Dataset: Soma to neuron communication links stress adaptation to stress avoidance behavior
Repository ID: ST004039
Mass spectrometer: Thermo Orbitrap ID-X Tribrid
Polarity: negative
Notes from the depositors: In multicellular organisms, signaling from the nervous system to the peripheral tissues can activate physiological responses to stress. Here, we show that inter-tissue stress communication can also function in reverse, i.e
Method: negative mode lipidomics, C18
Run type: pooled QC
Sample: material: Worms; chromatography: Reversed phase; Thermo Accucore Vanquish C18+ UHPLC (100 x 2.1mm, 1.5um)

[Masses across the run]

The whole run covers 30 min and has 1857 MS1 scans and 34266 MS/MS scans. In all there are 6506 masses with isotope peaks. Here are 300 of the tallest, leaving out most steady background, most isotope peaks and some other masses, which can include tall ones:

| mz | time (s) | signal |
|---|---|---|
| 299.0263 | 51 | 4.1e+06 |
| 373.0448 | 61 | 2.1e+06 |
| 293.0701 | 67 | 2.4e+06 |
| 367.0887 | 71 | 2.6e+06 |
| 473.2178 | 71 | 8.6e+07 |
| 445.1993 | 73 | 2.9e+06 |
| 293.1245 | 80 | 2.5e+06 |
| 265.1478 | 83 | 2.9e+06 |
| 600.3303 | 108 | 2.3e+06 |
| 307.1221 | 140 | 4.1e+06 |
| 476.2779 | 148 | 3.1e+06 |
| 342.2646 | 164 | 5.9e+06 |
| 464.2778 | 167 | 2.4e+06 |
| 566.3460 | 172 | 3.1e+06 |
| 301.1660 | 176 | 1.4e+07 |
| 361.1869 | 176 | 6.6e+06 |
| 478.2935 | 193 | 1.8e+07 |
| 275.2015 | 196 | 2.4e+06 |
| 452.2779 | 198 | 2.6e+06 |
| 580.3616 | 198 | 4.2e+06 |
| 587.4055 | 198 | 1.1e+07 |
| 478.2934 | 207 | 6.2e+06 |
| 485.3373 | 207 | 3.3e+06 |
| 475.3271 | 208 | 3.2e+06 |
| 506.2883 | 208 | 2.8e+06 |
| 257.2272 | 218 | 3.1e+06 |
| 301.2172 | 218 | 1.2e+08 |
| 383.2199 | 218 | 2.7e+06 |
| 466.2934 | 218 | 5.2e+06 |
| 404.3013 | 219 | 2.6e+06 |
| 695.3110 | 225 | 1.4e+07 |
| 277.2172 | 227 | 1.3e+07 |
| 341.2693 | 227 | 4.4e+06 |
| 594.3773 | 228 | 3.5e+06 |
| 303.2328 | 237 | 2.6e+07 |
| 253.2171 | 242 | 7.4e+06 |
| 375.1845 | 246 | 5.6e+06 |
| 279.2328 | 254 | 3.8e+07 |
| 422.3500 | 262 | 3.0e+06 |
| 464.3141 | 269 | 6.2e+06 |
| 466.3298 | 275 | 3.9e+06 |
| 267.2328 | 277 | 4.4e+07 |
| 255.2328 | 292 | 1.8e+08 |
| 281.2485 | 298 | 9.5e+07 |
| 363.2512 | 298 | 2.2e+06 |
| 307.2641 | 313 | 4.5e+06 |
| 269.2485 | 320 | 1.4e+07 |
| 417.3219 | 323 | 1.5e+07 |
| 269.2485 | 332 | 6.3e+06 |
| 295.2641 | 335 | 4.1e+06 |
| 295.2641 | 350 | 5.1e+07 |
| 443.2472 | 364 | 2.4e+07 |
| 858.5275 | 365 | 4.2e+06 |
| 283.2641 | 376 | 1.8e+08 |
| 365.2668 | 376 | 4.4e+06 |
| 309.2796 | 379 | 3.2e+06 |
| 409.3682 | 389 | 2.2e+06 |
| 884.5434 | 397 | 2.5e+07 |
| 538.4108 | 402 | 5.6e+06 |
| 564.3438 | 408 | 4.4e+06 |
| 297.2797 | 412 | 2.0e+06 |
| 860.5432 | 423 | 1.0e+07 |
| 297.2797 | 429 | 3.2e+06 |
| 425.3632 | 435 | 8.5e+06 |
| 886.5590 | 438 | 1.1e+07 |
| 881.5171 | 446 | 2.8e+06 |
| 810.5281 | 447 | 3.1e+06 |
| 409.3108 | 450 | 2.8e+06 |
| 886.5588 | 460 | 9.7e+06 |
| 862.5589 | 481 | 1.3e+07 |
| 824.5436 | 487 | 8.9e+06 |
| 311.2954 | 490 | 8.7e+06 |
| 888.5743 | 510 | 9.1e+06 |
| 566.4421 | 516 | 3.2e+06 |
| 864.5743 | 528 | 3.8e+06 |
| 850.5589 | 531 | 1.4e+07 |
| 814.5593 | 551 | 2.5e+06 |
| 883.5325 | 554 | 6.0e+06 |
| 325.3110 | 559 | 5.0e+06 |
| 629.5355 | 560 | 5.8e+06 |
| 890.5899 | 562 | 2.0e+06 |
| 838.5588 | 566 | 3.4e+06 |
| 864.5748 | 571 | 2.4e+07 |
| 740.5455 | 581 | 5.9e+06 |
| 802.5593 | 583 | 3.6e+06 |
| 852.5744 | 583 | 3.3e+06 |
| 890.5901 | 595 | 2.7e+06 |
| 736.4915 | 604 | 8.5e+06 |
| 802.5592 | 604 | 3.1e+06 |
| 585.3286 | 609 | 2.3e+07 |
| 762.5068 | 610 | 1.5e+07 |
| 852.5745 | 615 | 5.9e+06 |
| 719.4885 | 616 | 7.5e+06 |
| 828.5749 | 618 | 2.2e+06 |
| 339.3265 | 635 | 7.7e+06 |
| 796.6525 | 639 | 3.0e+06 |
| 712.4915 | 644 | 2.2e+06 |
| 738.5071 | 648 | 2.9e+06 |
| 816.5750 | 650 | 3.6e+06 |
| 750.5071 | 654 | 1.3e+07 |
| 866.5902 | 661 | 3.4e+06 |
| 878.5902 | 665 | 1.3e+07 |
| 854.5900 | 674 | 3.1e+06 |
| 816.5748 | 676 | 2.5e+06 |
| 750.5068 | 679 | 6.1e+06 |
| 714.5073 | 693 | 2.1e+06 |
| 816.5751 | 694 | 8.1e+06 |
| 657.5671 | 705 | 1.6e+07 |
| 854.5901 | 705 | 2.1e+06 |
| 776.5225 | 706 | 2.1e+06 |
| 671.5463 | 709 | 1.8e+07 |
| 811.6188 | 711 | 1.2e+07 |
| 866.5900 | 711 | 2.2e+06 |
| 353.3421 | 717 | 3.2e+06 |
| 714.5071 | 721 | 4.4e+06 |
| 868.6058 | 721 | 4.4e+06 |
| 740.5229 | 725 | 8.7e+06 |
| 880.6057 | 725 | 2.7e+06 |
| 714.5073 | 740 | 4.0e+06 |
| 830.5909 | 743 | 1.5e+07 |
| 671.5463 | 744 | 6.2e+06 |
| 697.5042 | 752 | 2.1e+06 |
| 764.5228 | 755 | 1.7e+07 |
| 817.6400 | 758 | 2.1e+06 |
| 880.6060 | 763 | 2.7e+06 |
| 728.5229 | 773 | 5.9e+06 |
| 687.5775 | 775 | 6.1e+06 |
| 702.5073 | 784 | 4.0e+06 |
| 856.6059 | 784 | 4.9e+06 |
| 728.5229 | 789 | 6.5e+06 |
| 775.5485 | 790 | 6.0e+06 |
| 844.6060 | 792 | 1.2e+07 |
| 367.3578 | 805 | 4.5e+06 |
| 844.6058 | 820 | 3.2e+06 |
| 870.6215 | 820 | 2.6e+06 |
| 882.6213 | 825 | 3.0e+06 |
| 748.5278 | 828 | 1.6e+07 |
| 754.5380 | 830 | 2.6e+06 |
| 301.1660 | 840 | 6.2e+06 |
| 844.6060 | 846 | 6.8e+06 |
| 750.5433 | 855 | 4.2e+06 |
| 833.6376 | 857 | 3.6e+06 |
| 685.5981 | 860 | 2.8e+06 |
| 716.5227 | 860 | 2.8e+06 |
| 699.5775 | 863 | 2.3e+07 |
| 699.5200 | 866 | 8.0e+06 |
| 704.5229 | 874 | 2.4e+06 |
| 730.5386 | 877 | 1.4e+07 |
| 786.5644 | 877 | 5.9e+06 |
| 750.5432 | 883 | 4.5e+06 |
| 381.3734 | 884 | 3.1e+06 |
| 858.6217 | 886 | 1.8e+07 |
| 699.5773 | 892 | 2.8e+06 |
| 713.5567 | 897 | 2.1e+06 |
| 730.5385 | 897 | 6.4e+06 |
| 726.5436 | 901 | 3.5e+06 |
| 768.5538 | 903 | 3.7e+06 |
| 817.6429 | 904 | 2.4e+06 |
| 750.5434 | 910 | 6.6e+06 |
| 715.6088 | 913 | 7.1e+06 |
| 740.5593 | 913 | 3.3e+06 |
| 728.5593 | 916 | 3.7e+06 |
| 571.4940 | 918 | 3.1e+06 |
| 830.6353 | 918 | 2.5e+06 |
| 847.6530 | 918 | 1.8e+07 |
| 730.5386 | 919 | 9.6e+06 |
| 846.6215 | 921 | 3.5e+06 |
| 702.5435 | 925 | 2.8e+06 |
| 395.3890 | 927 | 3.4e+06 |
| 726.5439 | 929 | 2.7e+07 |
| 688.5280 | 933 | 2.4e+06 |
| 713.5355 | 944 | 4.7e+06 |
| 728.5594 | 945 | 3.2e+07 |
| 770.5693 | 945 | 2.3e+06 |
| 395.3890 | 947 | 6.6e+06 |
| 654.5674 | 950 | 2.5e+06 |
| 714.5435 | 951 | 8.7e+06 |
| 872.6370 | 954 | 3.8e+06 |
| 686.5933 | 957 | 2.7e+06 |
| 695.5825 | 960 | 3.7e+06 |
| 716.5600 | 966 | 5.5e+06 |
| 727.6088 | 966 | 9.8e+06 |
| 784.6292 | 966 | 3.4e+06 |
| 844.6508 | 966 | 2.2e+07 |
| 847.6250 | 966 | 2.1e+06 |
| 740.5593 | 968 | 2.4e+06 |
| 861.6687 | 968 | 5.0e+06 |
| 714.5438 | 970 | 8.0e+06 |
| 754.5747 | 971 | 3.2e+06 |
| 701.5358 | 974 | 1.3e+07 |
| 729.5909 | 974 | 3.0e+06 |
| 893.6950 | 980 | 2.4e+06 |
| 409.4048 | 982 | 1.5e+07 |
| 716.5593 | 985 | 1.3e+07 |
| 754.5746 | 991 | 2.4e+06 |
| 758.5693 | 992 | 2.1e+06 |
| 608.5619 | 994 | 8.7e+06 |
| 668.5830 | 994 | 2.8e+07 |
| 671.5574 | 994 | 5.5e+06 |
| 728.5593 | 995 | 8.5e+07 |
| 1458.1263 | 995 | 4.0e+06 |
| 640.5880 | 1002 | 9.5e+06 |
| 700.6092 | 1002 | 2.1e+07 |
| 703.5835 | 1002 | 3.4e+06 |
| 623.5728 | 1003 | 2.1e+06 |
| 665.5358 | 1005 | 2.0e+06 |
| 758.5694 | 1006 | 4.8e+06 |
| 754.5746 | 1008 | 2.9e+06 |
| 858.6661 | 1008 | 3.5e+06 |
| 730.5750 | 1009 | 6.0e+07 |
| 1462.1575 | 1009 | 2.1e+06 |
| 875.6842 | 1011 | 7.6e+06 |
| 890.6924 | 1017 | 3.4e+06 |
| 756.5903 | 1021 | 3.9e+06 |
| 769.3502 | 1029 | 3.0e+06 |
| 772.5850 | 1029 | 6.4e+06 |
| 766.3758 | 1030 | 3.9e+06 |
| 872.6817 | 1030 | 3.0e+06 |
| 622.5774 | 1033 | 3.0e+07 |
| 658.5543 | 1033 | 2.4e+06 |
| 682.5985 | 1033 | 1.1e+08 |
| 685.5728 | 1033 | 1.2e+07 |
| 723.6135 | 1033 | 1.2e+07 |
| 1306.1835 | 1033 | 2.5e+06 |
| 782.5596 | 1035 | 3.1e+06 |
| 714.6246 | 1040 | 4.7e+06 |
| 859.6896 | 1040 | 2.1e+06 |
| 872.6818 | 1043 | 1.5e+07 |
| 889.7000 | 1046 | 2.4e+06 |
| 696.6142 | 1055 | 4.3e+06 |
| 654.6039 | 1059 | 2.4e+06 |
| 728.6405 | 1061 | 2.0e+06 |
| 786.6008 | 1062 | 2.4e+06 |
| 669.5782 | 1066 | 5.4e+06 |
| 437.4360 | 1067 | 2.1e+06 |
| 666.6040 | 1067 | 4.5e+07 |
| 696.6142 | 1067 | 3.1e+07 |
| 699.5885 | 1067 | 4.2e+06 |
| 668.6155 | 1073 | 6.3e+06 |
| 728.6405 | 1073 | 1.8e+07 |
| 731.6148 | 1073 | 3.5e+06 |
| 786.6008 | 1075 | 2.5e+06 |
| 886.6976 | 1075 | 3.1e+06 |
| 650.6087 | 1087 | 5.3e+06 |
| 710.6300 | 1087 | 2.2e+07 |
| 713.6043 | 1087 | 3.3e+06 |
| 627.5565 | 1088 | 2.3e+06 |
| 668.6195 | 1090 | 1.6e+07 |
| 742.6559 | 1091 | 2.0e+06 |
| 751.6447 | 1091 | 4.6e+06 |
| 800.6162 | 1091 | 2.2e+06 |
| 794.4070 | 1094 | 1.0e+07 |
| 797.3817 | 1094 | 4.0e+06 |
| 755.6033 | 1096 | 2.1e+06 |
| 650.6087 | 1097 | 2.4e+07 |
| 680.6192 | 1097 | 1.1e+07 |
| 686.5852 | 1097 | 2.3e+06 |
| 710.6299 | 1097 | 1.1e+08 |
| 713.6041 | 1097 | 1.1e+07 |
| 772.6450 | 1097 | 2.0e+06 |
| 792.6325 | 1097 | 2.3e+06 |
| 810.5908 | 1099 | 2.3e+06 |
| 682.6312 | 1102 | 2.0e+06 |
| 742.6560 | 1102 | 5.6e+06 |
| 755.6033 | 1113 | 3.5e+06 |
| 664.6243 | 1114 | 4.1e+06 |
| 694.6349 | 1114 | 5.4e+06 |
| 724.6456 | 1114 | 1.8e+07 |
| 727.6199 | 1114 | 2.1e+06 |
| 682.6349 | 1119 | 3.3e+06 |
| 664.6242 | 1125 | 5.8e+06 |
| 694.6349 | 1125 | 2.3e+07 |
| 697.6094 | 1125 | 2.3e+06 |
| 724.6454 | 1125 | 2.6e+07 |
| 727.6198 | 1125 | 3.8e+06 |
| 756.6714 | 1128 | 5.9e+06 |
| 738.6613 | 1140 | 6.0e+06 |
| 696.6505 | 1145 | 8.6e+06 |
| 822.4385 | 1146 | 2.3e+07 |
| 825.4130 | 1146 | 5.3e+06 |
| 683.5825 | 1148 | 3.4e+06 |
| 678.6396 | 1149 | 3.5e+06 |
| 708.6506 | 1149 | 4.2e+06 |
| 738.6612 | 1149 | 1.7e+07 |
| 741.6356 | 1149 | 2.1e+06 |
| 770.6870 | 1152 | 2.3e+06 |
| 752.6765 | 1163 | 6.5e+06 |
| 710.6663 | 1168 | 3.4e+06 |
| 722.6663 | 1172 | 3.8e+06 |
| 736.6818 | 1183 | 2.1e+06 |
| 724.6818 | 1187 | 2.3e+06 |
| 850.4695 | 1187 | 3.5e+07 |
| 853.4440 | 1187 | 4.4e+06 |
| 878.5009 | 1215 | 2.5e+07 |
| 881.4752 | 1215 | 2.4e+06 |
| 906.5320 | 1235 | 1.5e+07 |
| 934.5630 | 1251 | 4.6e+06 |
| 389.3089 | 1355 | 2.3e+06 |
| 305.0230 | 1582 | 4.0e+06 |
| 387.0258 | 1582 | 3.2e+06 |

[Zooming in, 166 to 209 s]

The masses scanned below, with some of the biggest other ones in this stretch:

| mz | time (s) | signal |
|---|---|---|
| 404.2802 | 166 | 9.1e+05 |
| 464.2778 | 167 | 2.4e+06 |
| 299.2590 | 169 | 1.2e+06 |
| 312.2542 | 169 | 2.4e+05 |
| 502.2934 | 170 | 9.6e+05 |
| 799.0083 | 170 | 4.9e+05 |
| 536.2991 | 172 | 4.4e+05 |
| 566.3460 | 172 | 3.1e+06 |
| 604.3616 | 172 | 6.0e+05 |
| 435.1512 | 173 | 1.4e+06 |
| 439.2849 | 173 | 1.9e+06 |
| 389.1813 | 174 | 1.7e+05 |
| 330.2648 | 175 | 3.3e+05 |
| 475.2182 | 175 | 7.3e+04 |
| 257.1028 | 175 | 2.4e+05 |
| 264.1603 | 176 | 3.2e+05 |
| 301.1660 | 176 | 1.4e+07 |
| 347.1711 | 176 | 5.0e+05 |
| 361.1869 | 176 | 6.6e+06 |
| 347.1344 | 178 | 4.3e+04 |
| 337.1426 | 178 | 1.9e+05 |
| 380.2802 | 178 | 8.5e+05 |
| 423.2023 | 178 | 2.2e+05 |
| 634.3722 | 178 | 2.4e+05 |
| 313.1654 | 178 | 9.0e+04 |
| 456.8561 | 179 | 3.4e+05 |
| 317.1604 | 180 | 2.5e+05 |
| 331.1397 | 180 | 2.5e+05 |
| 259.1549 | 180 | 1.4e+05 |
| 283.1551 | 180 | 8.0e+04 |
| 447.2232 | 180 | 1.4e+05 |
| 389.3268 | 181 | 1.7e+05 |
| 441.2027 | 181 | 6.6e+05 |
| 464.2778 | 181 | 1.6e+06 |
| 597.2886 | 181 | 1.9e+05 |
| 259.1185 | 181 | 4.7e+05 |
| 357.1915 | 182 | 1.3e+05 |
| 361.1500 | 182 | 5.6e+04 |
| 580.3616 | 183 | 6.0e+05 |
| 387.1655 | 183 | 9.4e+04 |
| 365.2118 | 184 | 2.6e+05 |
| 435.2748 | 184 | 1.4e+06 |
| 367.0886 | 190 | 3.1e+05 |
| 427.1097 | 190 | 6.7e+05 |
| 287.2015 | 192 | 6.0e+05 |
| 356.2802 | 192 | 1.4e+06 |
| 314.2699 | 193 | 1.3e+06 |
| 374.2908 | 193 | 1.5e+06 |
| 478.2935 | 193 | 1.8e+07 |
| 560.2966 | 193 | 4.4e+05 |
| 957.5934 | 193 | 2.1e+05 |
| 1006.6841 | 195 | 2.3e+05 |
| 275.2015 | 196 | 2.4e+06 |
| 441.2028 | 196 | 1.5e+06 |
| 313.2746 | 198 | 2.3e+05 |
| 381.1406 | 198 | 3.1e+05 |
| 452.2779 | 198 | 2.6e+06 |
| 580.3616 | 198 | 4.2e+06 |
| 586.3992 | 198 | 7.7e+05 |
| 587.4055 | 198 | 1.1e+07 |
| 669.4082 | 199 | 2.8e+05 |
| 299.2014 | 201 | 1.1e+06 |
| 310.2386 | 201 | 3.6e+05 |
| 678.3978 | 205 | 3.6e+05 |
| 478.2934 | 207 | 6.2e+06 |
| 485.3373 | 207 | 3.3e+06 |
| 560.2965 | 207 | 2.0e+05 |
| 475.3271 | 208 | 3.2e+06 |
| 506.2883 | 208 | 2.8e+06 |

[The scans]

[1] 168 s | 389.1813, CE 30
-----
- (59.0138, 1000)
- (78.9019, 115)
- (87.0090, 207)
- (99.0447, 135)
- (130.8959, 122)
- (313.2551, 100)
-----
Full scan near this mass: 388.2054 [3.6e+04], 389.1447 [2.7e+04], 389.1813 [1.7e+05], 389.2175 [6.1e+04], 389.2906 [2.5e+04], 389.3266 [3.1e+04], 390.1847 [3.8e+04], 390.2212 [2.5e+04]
Ion formula C18H29O9-; adduct and structure open.
Fragment ions:
59.0138 = C2H3O2-
87.0090 = C3H3O3-
99.0447 = C5H7O2-

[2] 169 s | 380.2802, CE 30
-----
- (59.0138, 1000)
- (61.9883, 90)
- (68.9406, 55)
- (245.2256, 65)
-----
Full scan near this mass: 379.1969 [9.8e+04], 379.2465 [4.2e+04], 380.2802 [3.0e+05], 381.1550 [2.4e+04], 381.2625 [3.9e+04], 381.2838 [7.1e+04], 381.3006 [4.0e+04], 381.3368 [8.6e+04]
Ion formula C22H38NO4-; adduct and structure open.
Fragment ions:
59.0138 = C2H3O2-

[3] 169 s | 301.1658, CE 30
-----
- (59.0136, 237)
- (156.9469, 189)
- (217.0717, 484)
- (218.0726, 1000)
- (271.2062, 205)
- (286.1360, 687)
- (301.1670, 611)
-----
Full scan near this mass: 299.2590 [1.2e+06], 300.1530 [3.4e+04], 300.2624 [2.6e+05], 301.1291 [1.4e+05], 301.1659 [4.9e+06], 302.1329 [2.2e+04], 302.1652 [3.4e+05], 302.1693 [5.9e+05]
Ion formula probably C15H25O6-. Another ion of the same compound would help confirm this. Much of the strong signal is not assigned to this ion.

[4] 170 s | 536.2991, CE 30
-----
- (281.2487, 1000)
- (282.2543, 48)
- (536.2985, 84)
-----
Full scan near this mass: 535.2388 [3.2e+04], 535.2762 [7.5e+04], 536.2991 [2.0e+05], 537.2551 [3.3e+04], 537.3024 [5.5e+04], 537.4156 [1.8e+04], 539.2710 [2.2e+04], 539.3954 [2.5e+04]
Ion formula probably C25H47NO9P-.
Possible structures for C25H48NO9P [M-H]- (probability):
CCCCCCCCC=CCCCCCCCC(=O)OCC(O)COP(=O)(O)OCC(N)C(=O)OC 0.12
CCCCCCCCC=CCCCCCCCC(=O)OC(COC)COP(=O)(O)OCC(N)C(=O)O 0.05
not listed 0.83
Fragment ions:
281.2487 = C18H33O2-
536.2985 = C25H47NO9P- (precursor)

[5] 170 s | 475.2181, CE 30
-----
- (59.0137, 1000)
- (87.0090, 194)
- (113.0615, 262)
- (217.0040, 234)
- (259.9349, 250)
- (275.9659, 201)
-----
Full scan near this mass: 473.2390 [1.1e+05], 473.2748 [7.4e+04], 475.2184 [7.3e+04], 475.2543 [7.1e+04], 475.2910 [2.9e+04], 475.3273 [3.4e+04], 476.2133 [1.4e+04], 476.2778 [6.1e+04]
Ion formula probably C22H35O11-. A better scan would help confirm this. The spectrum may be mixed.
Fragment ions:
59.0137 = C2H3O2-
87.0090 = C3H3O3-
113.0615 = C6H9O2-

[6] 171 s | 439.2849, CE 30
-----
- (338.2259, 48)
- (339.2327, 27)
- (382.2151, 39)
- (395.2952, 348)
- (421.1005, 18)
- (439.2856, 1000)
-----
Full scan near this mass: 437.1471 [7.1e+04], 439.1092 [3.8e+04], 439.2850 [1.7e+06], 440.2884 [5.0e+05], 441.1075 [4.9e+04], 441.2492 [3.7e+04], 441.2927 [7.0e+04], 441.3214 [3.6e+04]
Ion C28H39O4-, likely [M-H]- of C28H40O4; structure open.
Fragment ions:
338.2259 = C23H30O2-•
339.2327 = C23H31O2-
382.2151 = C24H30O4-•
395.2952 = C27H39O2- loss of CO2
439.2856 = C28H39O4- (precursor)

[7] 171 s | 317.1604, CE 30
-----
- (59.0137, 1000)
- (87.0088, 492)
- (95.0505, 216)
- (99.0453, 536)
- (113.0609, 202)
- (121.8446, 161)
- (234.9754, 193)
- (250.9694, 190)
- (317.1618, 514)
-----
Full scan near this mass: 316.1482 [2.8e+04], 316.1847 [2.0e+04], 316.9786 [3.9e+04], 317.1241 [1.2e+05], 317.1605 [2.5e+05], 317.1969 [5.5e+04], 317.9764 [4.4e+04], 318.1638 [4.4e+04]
Ion formula probably C15H25O7-.
Fragment ions:
59.0137 = C2H3O2-
87.0088 = C3H3O3-
95.0505 = C6H7O-
99.0453 = C5H7O2-
113.0609 = C6H9O2-
317.1618 = C15H25O7- (precursor)

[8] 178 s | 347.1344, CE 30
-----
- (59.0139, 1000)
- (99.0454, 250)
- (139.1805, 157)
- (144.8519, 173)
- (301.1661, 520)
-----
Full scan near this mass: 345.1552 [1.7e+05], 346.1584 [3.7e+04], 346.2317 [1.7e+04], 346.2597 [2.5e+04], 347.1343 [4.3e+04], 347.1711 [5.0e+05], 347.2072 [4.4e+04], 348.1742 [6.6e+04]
Ion formula C15H23O9-; adduct and structure open.
Fragment ions:
59.0139 = C2H3O2-
99.0454 = C5H7O2-

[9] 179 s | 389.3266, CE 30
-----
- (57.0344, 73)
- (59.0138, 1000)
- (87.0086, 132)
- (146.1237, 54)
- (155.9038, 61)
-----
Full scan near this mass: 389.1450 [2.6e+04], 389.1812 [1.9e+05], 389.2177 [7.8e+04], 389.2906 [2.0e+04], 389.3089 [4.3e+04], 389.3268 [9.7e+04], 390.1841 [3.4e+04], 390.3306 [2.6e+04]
Ion formula C22H45O5-; adduct and structure open.
Fragment ions:
57.0344 = C3H5O-
59.0138 = C2H3O2-
87.0086 = C3H3O3-

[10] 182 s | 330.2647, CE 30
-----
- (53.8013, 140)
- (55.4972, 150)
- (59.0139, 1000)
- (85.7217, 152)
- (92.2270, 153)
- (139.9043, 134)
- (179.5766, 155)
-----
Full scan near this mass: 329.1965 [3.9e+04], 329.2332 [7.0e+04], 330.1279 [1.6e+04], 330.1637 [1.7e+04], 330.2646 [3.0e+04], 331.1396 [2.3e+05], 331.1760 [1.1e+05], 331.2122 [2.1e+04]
Ion C18H36NO4-, likely [M-H]- of C18H37NO4; structure open. A better scan would help confirm this. The spectrum may be mixed.
Fragment ions:
59.0139 = C2H3O2-

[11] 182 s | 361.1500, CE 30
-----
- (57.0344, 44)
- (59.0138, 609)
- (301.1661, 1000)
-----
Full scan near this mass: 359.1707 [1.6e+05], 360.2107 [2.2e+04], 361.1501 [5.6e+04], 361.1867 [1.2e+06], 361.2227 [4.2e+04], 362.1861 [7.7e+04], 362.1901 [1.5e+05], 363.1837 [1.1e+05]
Ion formula C16H25O9-; adduct and structure open. Another ion of the same compound would help confirm this.
Fragment ions:
57.0344 = C3H5O-
59.0138 = C2H3O2-

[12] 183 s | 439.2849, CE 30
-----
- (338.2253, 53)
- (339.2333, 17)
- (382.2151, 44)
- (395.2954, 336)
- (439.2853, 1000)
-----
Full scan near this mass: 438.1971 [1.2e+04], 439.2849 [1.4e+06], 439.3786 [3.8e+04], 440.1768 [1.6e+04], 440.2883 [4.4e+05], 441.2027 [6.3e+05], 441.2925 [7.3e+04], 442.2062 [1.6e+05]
Ion C28H39O4-, likely [M-H]- of C28H40O4; structure open.
Fragment ions:
338.2253 = C23H30O2-•
339.2333 = C23H31O2-
382.2151 = C24H30O4-•
395.2954 = C27H39O2- loss of CO2
439.2853 = C28H39O4- (precursor)

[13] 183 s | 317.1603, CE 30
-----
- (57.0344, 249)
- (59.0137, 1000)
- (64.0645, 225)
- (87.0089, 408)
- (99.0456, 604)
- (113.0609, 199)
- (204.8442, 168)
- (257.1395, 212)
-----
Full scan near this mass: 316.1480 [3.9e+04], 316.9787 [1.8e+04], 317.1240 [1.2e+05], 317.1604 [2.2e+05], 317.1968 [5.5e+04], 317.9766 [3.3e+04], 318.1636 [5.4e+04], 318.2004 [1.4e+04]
Ion formula C15H25O7-; adduct and structure open.
Fragment ions:
57.0344 = C3H5O-
59.0137 = C2H3O2-
87.0089 = C3H3O3-
99.0456 = C5H7O2-
113.0609 = C6H9O2-
257.1395 = C13H21O5- loss of C2H4O2

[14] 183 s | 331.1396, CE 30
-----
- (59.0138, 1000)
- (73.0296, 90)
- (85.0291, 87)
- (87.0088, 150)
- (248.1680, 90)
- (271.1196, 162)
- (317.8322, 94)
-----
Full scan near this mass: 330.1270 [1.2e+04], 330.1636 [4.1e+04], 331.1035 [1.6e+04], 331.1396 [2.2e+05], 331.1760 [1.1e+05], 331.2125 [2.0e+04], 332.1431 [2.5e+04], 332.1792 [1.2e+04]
Ion formula C15H23O8-; adduct and structure open.
Fragment ions:
59.0138 = C2H3O2-
73.0296 = C3H5O2-
85.0291 = C4H5O2-
87.0088 = C3H3O3-
271.1196 = C13H19O6- loss of C2H4O2

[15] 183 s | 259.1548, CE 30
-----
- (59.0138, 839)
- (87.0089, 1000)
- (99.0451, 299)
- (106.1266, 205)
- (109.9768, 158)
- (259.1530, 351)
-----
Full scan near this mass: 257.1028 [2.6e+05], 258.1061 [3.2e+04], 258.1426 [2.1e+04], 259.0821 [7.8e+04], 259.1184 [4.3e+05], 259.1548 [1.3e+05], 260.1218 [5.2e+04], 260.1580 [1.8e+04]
Ion formula C13H23O5-; adduct and structure open.
Fragment ions:
59.0138 = C2H3O2-
87.0089 = C3H3O3-
99.0451 = C5H7O2-
259.1530 = C13H23O5- (precursor)

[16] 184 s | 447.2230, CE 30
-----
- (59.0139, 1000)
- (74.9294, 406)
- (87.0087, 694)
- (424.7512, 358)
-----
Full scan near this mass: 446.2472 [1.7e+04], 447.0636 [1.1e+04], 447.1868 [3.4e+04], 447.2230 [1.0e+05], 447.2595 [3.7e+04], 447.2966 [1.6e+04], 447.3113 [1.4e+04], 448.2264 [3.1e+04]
Ion formula C21H35O10-; adduct and structure open.
Fragment ions:
59.0139 = C2H3O2-
87.0087 = C3H3O3-

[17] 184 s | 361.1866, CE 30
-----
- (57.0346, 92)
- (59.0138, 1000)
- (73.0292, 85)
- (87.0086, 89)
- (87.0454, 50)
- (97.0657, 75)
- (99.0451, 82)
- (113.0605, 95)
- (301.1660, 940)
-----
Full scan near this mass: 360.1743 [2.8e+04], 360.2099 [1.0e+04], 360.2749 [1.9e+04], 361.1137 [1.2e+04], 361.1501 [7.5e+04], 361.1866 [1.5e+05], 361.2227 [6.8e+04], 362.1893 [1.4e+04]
Ion formula C17H29O8-; adduct and structure open.
Fragment ions:
57.0346 = C3H5O-
59.0138 = C2H3O2-
73.0292 = C3H5O2-
87.0086 = C3H3O3-
87.0454 = C4H7O2-
97.0657 = C6H9O-
99.0451 = C5H7O2-
113.0605 = C6H9O2-
301.1660 = C15H25O6- loss of C2H4O2

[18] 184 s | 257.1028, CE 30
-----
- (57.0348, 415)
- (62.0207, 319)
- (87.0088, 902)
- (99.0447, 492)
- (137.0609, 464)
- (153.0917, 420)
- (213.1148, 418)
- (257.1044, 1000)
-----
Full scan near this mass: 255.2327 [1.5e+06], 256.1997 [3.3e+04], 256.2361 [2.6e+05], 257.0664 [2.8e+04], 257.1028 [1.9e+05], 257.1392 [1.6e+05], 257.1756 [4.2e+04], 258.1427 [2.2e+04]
Ion formula C12H17O6-; adduct and structure open.
Fragment ions:
57.0348 = C3H5O-
87.0088 = C3H3O3-
99.0447 = C5H7O2-
137.0609 = C8H9O2-
153.0917 = C9H13O2-
257.1044 = C12H17O6- (precursor)

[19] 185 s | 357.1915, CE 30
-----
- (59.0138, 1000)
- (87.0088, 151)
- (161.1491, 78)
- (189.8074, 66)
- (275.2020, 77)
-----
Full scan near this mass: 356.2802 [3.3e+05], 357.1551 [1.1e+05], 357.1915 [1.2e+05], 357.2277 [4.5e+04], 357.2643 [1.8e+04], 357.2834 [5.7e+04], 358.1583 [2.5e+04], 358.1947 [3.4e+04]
Ion formula C18H29O7-; adduct and structure open.
Fragment ions:
59.0138 = C2H3O2-
87.0088 = C3H3O3-

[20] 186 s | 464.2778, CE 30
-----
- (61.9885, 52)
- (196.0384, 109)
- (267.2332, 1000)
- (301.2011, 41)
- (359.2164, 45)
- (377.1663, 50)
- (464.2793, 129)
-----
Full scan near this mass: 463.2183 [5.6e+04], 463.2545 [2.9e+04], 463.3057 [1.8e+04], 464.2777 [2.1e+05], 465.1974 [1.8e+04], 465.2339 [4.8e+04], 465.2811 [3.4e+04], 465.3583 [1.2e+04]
Lipid: LPE 17:1 (C22H44NO7P, [M-H]-).
Fragment ions:
196.0384 = C5H11NO5P-
267.2332 = C17H31O2-
464.2793 = C22H43NO7P- (precursor)

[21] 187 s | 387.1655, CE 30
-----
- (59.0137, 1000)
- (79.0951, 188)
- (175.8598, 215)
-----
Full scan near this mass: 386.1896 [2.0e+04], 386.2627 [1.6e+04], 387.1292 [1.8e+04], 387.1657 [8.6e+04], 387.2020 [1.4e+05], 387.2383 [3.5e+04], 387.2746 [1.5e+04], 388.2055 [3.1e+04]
Ion formula C18H27O9-; adduct and structure open.
Fragment ions:
59.0137 = C2H3O2-

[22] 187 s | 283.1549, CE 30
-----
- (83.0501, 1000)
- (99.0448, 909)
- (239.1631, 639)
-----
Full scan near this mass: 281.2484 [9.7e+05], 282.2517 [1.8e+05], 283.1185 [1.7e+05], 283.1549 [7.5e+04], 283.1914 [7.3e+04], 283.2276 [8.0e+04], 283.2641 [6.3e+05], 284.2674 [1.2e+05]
Ion formula C15H23O5-; adduct and structure open.
Fragment ions:
83.0501 = C5H7O-
99.0448 = C5H7O2-

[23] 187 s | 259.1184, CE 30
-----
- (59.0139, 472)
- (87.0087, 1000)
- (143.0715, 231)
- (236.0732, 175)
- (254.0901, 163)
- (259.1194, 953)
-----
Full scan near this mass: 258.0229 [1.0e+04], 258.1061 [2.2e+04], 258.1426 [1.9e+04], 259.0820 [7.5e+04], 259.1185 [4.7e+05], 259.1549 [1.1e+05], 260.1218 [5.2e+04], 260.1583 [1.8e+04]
Ion formula C12H19O6-; adduct and structure open.
Possible structures for C12H20O6 [M-H]- (probability):
8-[(2S,4S)-2,4-dihydroxy-3-oxooxolan-2-yl]octanoic acid, O=C(O)CCCCCCCC1(O)OCC(O)C1=O 0.18
not listed 0.82
Fragment ions:
59.0139 = C2H3O2-
87.0087 = C3H3O3-
143.0715 = C7H11O3-
259.1194 = C12H19O6- (precursor)

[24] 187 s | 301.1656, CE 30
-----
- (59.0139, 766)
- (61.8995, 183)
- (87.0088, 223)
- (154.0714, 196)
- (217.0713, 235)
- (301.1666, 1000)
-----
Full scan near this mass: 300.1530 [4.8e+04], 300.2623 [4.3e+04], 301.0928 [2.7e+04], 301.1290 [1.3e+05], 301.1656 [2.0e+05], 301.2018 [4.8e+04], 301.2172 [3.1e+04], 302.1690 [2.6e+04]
Elutes with scan 17, and together they fit one molecule, C15H26O6, as [M+CH3COO]- there and [M-H]- here. That would make the ion C15H25O6-.
Fragment ions:
59.0139 = C2H3O2-
87.0088 = C3H3O3-
217.0713 = C9H13O6- loss of C6H12
301.1666 = C15H25O6- (precursor)

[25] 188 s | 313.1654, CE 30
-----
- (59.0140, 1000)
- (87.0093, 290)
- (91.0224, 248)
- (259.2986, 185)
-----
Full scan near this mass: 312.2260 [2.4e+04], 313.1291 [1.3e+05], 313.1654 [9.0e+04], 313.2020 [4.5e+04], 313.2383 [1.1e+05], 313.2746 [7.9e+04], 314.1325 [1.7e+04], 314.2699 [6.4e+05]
Ion formula C16H25O6-; adduct and structure open.
Fragment ions:
59.0140 = C2H3O2-
87.0093 = C3H3O3-

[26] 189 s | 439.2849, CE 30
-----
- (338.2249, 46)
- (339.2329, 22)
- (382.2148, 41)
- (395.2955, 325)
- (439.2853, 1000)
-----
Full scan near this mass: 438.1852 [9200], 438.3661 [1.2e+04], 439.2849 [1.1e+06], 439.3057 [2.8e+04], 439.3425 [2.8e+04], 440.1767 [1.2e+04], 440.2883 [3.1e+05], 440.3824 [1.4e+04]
Ion C28H39O4-, likely [M-H]- of C28H40O4; structure open.
Fragment ions:
338.2249 = C23H30O2-•
339.2329 = C23H31O2-
382.2148 = C24H30O4-•
395.2955 = C27H39O2- loss of CO2
439.2853 = C28H39O4- (precursor)

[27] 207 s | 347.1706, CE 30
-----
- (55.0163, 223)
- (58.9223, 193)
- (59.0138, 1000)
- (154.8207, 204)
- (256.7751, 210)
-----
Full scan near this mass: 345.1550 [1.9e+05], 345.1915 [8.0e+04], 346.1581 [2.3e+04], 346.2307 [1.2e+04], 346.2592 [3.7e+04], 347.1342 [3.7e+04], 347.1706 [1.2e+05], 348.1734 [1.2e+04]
This mass peaks at the same time as that of scan 3, and the two masses fit one molecule, C15H26O6, as [M-H]- there and [M+HCOO]- here. That would make the ion C16H27O8-.
Fragment ions:
59.0138 = C2H3O2-

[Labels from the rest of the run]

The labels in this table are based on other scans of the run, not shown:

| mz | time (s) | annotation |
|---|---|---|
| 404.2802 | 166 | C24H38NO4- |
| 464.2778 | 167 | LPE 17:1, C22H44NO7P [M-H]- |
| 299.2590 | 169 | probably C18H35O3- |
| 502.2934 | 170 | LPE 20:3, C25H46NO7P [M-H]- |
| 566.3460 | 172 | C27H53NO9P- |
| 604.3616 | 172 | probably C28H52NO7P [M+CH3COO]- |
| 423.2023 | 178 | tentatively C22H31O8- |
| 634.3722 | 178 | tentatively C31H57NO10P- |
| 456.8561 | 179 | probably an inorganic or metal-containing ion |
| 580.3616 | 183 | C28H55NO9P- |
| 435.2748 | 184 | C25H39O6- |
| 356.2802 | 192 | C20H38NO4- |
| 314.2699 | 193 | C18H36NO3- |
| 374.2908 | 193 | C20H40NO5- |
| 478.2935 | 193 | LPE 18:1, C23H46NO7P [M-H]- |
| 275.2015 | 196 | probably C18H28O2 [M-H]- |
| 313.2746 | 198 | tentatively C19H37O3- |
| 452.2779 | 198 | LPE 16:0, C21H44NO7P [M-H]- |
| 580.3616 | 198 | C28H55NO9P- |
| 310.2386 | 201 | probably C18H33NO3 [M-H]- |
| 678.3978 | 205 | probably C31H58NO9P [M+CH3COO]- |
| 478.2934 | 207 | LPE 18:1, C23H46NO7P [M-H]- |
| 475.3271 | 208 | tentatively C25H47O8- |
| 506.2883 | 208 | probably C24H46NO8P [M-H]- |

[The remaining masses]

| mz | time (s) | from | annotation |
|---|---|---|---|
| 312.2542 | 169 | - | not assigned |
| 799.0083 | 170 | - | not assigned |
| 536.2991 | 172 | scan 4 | tentatively C25H47NO9P- |
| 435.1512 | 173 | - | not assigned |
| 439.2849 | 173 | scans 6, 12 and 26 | probably C28H40O4 [M-H]- |
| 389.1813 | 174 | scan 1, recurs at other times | C18H29O9- (perhaps background, or a peak's tail) |
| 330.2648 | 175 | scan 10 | probably C18H37NO4 [M-H]- (the spectrum may be mixed) |
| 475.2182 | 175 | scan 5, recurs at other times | tentatively C22H35O11- (the spectrum may be mixed) (perhaps background, or a peak's tail) |
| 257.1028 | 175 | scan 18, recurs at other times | C12H17O6- (perhaps background, or a peak's tail) |
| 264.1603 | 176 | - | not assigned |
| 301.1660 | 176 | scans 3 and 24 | tentatively C15H25O6- (the spectrum may be mixed), which with 347.1711 and 337.1426 fits [M-H]- of C15H26O6 |
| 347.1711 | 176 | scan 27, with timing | probably [M+HCOO]- of the molecule that gives 301.1660 (tentatively C15H26O6) |
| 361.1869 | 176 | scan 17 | C17H29O8- |
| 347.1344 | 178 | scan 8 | C15H23O9- |
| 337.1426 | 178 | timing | probably [M+Cl]- of the molecule that gives 301.1660 (tentatively C15H26O6) |
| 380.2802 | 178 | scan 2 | C22H38NO4- |
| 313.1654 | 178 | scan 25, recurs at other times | C16H25O6- (perhaps background, or a peak's tail) |
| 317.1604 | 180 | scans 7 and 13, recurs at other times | tentatively C15H25O7- (perhaps background, or a peak's tail) |
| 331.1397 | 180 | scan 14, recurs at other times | C15H23O8- (perhaps background, or a peak's tail) |
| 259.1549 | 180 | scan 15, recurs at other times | C13H23O5- (perhaps background, or a peak's tail) |
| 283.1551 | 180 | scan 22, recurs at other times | C15H23O5- (perhaps background, or a peak's tail) |
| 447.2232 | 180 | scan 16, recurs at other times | C21H35O10- (perhaps background, or a peak's tail) |
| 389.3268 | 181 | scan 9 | C22H45O5- |
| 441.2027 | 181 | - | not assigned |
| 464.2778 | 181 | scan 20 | LPE 17:1, C22H44NO7P [M-H]- |
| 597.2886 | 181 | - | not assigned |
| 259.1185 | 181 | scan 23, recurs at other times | C12H19O6- (perhaps background, or a peak's tail) |
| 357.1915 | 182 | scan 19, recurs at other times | C18H29O7- (perhaps background, or a peak's tail) |
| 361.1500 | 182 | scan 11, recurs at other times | probably C16H25O9- (perhaps background, or a peak's tail) |
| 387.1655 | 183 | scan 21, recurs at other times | C18H27O9- (perhaps background, or a peak's tail) |
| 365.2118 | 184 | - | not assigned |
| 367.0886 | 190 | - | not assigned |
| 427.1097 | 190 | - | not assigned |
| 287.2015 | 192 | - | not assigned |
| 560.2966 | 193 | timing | probably [M-H+CH3COONa]- of the molecule that gives 478.2935 (LPE 18:1) |
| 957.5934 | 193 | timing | probably [2M-H]- of the molecule that gives 478.2935 (LPE 18:1) |
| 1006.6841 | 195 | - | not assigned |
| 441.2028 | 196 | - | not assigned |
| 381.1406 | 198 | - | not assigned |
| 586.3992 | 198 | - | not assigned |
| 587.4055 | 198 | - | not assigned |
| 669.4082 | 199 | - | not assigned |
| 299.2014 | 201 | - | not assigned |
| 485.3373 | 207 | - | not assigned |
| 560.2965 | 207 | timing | probably [M-H+CH3COONa]- of the molecule that gives 478.2934 (LPE 18:1) |

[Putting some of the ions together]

- At 176 s, 3 masses probably come from one molecule, C15H26O6: 301.1660 [M-H]-, 347.1711 [M+HCOO]- and 337.1426 [M+Cl]-.
- At 193 s, 3 masses probably come from one molecule, LPE 18:1 (C23H46NO7P): 478.2935 [M-H]-, 560.2966 [M-H+CH3COONa]- and 957.5934 [2M-H]-.
- At 207 s, 2 masses probably come from one molecule, LPE 18:1 (C23H46NO7P): 478.2934 [M-H]- and 560.2965 [M-H+CH3COONa]-.